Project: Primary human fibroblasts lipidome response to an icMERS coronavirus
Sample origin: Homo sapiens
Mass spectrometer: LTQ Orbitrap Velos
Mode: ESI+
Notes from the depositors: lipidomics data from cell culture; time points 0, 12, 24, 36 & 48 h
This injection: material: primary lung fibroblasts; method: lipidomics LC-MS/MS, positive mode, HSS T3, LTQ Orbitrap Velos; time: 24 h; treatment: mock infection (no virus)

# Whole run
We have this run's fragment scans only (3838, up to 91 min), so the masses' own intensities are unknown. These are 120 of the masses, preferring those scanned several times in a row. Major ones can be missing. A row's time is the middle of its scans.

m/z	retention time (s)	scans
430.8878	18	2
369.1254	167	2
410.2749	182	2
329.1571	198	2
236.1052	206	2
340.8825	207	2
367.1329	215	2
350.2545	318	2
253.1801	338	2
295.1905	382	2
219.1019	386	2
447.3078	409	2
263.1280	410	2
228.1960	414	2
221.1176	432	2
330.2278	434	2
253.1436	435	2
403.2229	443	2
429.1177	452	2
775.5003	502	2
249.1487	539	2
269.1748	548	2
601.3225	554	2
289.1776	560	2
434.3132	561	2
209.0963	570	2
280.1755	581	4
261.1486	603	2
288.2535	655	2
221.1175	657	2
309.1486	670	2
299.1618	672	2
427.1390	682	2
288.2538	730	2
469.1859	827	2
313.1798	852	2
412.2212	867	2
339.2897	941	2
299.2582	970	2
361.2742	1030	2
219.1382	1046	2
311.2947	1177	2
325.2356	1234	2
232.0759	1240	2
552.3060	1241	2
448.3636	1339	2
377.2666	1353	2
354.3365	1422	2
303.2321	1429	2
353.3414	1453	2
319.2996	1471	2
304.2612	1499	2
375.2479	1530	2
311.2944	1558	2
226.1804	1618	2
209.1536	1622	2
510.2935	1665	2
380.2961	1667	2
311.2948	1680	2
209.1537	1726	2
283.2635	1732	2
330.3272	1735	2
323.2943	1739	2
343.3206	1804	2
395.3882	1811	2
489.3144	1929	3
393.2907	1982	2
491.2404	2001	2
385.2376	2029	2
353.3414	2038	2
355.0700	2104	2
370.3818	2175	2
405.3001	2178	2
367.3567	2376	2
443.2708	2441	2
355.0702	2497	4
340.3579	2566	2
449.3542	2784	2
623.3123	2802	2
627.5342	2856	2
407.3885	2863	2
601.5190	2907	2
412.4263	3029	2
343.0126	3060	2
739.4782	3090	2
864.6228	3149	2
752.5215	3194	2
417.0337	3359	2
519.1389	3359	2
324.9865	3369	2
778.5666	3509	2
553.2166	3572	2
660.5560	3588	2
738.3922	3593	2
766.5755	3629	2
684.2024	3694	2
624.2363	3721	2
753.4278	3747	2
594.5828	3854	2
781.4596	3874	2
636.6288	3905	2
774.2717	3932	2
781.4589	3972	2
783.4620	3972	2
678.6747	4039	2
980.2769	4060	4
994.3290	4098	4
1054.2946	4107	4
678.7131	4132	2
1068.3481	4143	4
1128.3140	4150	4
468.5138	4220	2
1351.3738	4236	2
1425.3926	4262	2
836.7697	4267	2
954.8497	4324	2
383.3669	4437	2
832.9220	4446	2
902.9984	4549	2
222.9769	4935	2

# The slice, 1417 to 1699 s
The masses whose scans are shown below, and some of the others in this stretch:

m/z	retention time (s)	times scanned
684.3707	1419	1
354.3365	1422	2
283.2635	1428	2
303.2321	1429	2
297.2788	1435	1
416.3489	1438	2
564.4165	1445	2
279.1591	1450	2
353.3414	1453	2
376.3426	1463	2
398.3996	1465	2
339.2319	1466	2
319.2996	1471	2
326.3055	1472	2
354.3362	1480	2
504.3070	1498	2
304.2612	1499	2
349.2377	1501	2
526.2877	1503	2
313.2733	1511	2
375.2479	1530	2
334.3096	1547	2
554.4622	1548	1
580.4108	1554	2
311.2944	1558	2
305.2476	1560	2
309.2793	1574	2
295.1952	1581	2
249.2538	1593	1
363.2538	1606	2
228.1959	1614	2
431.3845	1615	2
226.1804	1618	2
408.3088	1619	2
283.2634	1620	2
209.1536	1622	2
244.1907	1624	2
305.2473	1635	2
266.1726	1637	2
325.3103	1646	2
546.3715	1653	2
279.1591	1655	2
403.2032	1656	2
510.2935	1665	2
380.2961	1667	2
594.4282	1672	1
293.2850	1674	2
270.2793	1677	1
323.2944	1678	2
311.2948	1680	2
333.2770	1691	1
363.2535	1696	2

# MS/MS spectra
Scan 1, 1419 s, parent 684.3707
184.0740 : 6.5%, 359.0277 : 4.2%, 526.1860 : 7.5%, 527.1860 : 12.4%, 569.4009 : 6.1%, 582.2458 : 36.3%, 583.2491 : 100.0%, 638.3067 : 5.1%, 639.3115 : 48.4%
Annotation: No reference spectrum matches. Candidate ion formulas, none certain: C36H55NNaO10+ 0.15. Neutral losses: C2H7N to 639.3115.

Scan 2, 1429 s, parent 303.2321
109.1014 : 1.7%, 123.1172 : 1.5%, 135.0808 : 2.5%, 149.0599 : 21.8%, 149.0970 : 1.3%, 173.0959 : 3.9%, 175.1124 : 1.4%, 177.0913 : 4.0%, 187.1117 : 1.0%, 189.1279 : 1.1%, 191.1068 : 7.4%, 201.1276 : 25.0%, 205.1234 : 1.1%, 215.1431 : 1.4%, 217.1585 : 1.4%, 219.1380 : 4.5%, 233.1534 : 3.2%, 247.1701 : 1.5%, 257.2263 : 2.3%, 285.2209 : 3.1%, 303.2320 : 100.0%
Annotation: The ion is C20H31O2+.
Fragment ions:
- 303.2320 precursor
- 285.2209 C20H29O+
- 257.2263 C19H29+
- 247.1701 C16H23O2+
- 233.1534 C15H21O2+
- 219.1380 C14H19O2+
- 217.1585 C15H21O+
- 215.1431 C15H19O+
- 205.1234 C13H17O2+
- 201.1276 C14H17O+
- 191.1068 C12H15O2+
- 189.1279 C13H17O+
- 187.1117 C13H15O+
- 177.0913 C11H13O2+
- 175.1124 C12H15O+
- 173.0959 C12H13O+
- 149.0970 C10H13O+
- 149.0599 C9H9O2+
- 135.0808 C9H11O+
- 123.1172 C9H15+
- 109.1014 C8H13+

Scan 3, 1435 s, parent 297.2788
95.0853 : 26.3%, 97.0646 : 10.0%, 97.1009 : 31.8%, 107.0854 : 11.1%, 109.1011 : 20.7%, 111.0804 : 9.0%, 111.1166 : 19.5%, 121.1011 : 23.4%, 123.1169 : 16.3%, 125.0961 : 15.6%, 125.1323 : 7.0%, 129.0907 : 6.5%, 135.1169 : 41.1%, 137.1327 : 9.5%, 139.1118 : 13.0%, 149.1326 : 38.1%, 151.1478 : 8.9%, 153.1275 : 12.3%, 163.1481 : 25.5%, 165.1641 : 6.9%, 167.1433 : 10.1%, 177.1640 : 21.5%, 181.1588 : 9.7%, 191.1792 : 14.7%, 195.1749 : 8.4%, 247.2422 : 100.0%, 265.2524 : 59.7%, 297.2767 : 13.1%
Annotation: The ion is C19H37O2+. Class: Fatty Acyls.
Fragment ions:
- 297.2767 precursor
- 265.2524 C18H33O+
- 247.2422 C18H31+
- 195.1749 C13H23O+
- 181.1588 C12H21O+
- 167.1433 C11H19O+
- 165.1641 C12H21+
- 163.1481 C12H19+
- 153.1275 C10H17O+
- 151.1478 C11H19+
- 149.1326 C11H17+
- 139.1118 C9H15O+
- 137.1327 C10H17+
- 135.1169 C10H15+
- 129.0907 C7H13O2+
- 125.1323 C9H17+
- 125.0961 C8H13O+
- 123.1169 C9H15+
- 121.1011 C9H13+
- 111.1166 C8H15+
- 111.0804 C7H11O+
- 109.1011 C8H13+
- 107.0854 C8H11+
- 97.1009 C7H13+
- 97.0646 C6H9O+
- 95.0853 C7H11+

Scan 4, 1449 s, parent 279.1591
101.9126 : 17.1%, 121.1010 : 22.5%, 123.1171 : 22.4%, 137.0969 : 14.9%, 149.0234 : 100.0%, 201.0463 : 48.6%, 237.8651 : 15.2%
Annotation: C16H23O4+; most likely C16H22O4 as [M+H]+. No structure assigned. Class: Benzene and substituted derivatives.
Candidates for C16H22O4 [M+H]+, with the chance of each:
- Dibutyl phthalate, CCCCOC(=O)c1ccccc1C(=O)OCCCC 35%
- something else 65%
Fragment ions:
- 149.0234 C8H5O3+
- 137.0969 C9H13O+
- 123.1171 C9H15+
- 121.1010 C9H13+

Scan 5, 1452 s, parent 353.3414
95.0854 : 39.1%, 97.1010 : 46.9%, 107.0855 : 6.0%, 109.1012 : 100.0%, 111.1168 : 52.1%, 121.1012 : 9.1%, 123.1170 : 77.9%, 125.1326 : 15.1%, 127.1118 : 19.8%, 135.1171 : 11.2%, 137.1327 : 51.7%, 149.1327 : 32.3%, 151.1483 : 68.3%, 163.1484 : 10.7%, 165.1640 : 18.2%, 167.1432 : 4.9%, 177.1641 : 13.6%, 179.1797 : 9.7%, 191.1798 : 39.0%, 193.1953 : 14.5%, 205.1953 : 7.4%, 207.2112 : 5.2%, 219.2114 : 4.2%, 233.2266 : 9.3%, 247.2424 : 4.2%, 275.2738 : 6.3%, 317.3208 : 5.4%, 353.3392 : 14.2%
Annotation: C23H45O2+; most likely C23H44O2 as [M+H]+. No structure assigned.
Fragment ions:
- 353.3392 precursor
- 317.3208 C23H41+
- 275.2738 C20H35+
- 207.2112 C15H27+
- 193.1953 C14H25+
- 191.1798 C14H23+
- 179.1797 C13H23+
- 177.1641 C13H21+
- 167.1432 C11H19O+
- 165.1640 C12H21+
- 163.1484 C12H19+
- 151.1483 C11H19+
- 149.1327 C11H17+
- 137.1327 C10H17+
- 135.1171 C10H15+
- 127.1118 C8H15O+
- 125.1326 C9H17+
- 123.1170 C9H15+
- 121.1012 C9H13+
- 111.1168 C8H15+
- 109.1012 C8H13+
- 107.0855 C8H11+
- 97.1010 C7H13+
- 95.0854 C7H11+

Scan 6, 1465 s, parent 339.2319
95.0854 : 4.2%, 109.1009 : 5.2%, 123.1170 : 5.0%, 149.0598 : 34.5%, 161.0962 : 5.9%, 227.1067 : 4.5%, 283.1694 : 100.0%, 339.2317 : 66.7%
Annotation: The ion is C23H31O2+.
Fragment ions:
- 339.2317 precursor
- 283.1694 C19H23O2+
- 227.1067 C15H15O2+
- 161.0962 C11H13O+
- 149.0598 C9H9O2+
- 123.1170 C9H15+
- 109.1009 C8H13+
- 95.0854 C7H11+

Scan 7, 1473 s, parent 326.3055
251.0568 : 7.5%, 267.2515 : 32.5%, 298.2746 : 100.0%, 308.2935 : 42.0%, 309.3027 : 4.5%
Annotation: The ion is C20H40NO2+.
Fragment ions:
- 308.2935 C20H38NO+
- 298.2746 C18H36NO2+

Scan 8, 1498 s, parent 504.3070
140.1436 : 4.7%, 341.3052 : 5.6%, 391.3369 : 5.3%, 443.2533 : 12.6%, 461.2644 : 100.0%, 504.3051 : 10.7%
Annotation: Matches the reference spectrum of LPE 18:0: C23H48NO7P, ion [M+Na]+.
Fragment ions:
- 504.3051 precursor
- 461.2644 C21H43NaO7P+
- 443.2533 C21H41NaO6P+
- 341.3052 C21H41O3+

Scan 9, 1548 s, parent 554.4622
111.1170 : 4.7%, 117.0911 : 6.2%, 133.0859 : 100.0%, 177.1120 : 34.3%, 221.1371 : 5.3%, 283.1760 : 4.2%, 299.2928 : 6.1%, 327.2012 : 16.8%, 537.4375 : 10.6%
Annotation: [M+NH4]+ of C29H60O8; a weak lead is CCCCCCCCCCCCCCCOCCOCCOCCOCCOCCOCCOCCO or something close to it. Class: Organooxygen compounds.
Candidates for C29H60O8 [M+NH4]+, with the chance of each:
- CCCCCCCCCCCCCCCOCCOCCOCCOCCOCCOCCOCCO 32%
- something else 68%
Fragment ions:
- 537.4375 C29H61O8+
- 327.2012 C14H31O8+
- 283.1760 C12H27O7+
- 117.0911 C6H13O2+
- 111.1170 C8H15+

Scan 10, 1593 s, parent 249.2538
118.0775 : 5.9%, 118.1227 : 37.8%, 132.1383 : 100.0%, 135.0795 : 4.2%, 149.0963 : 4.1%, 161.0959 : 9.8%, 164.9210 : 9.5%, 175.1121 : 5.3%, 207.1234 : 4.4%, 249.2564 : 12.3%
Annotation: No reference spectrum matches. No confident formula. Fragments with one fitting formula: 132.1383 C7H18NO+, 118.1227 C6H16NO+.

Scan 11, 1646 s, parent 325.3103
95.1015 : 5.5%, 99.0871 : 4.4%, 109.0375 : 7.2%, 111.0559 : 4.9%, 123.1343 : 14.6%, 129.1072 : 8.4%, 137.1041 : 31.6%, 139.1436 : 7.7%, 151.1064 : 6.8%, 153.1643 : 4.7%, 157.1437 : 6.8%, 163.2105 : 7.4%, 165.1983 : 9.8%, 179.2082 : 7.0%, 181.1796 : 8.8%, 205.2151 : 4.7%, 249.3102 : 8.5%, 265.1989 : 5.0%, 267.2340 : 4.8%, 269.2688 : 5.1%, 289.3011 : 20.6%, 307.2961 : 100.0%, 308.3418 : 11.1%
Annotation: The ion is C21H41O2+. This scan alone may not settle the call.

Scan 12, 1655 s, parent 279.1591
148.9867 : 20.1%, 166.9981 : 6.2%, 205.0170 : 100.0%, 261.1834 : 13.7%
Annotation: The ion is C16H23O4+. This scan alone may not settle the call. Some main peaks are unassigned, so the spectrum may be mixed.

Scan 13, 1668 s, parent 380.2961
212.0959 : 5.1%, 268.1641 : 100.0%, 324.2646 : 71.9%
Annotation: The ion is C26H38NO+. This scan alone may not settle the call. Some main peaks are unassigned, so the spectrum may be mixed.

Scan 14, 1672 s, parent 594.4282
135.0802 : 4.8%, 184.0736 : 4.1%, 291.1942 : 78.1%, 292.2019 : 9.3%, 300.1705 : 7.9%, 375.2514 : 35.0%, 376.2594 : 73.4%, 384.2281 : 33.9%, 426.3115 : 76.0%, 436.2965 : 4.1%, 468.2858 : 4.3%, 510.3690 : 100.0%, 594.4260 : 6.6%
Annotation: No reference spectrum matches. Candidate ion formulas, none certain: C34H61NO5P+ 0.51. Top candidate: [M+H]+ of C34H60NO5P. Assuming C34H61NO5P+: peaks explained: 510.3690 C29H53NO4P+, 468.2858 C25H43NO5P+, 436.2965 C25H43NO3P+, 426.3115 C24H45NO3P+, 384.2281 C20H35NO4P+, 376.2594 C19H39NO4P+, 184.0736 C5H15NO4P+, 135.0802 C9H11O+.

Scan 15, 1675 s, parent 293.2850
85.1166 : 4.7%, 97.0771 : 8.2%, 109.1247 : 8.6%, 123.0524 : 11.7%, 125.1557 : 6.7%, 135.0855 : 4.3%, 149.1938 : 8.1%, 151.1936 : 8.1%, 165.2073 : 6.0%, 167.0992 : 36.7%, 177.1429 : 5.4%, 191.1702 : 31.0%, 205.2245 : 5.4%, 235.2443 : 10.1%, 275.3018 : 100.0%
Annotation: The ion is C20H37O+. This scan alone may not settle the call. Some main peaks are unassigned, so the spectrum may be mixed.

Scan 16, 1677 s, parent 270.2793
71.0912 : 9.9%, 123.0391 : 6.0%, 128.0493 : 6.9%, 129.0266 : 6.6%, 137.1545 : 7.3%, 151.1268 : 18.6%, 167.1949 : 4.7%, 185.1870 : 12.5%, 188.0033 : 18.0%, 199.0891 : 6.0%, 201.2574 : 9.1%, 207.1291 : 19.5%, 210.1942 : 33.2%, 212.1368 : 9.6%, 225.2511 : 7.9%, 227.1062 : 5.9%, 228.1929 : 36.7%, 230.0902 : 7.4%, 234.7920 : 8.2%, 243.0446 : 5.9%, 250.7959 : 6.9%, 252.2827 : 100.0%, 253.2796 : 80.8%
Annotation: Ion formula probably C17H36NO+.

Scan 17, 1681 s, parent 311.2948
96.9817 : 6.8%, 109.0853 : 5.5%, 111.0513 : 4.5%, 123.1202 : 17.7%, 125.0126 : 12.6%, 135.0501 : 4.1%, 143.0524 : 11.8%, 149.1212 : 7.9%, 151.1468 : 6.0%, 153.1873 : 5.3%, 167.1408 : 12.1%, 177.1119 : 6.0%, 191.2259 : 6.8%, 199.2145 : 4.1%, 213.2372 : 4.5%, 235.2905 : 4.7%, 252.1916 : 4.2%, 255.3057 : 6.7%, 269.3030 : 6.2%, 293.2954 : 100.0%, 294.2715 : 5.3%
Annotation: Ion formula probably C20H39O2+. This scan alone may not settle the call. Some main peaks are unassigned, so the spectrum may be mixed.

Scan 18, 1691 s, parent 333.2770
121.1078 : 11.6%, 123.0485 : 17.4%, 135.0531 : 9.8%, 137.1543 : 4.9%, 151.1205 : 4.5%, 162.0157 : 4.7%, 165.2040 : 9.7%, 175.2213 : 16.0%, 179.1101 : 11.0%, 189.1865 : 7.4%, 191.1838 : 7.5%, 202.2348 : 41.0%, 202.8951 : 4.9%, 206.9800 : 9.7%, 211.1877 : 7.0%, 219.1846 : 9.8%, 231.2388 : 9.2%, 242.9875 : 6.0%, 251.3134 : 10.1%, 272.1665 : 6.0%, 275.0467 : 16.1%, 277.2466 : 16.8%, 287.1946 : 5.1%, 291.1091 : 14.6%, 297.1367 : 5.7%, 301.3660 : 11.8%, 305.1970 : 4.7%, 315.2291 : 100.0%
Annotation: Ion formula probably C20H38NaO2+. Another ion of the same compound would help confirm this. Some main peaks are unassigned, so the spectrum may be mixed.

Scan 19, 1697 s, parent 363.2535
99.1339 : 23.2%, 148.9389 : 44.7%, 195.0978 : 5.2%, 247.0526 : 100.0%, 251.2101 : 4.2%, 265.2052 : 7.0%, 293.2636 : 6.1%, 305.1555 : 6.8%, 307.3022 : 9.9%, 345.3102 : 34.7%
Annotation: The ion is C22H35O4+. This scan alone may not settle the call. Some main peaks are unassigned, so the spectrum may be mixed.

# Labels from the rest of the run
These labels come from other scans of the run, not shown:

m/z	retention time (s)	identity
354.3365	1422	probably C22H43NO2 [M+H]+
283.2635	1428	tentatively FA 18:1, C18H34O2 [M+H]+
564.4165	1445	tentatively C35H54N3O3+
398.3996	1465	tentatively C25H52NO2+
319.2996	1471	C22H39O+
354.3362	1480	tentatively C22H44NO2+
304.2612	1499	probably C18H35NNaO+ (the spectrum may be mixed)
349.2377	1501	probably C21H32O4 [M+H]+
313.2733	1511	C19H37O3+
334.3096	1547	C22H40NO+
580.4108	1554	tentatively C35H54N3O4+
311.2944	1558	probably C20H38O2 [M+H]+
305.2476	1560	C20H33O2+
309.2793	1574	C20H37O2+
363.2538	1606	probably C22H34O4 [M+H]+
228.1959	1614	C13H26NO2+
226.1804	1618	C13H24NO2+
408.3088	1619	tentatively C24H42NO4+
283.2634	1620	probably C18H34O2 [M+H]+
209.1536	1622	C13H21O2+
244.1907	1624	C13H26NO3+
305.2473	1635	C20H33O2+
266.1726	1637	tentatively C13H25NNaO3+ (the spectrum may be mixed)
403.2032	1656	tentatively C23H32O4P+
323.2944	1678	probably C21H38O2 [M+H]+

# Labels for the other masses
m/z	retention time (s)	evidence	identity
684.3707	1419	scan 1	unassigned
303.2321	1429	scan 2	C20H31O2+
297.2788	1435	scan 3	C19H37O2+
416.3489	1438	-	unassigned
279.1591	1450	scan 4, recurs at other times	probably C16H22O4 [M+H]+ (perhaps background, or a peak's tail)
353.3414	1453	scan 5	probably C23H44O2 [M+H]+
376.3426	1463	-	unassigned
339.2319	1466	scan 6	C23H31O2+
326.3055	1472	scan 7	C20H40NO2+
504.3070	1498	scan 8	putatively LPE 18:0, C23H48NO7P [M+Na]+
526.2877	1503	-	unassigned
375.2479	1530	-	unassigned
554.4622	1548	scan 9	tentatively CCCCCCCCCCCCCCCOCCOCCOCCOCCOCCOCCOCCO or an isomer, C29H60O8 [M+NH4]+, usually a lab contaminant
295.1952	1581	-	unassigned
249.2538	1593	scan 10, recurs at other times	unassigned (perhaps background, or a peak's tail)
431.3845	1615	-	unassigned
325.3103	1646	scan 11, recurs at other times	probably C21H41O2+ (perhaps background, or a peak's tail)
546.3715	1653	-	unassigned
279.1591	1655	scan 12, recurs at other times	probably C16H23O4+ (the spectrum may be mixed) (perhaps background, or a peak's tail)
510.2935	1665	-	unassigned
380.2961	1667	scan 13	probably C26H38NO+ (the spectrum may be mixed)
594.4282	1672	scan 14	unassigned
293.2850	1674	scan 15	probably C20H37O+ (the spectrum may be mixed)
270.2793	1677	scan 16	tentatively C17H36NO+
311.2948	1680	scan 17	tentatively C20H39O2+ (the spectrum may be mixed)
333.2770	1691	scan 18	tentatively C20H38NaO2+ (the spectrum may be mixed)
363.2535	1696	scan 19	probably C22H35O4+ (the spectrum may be mixed)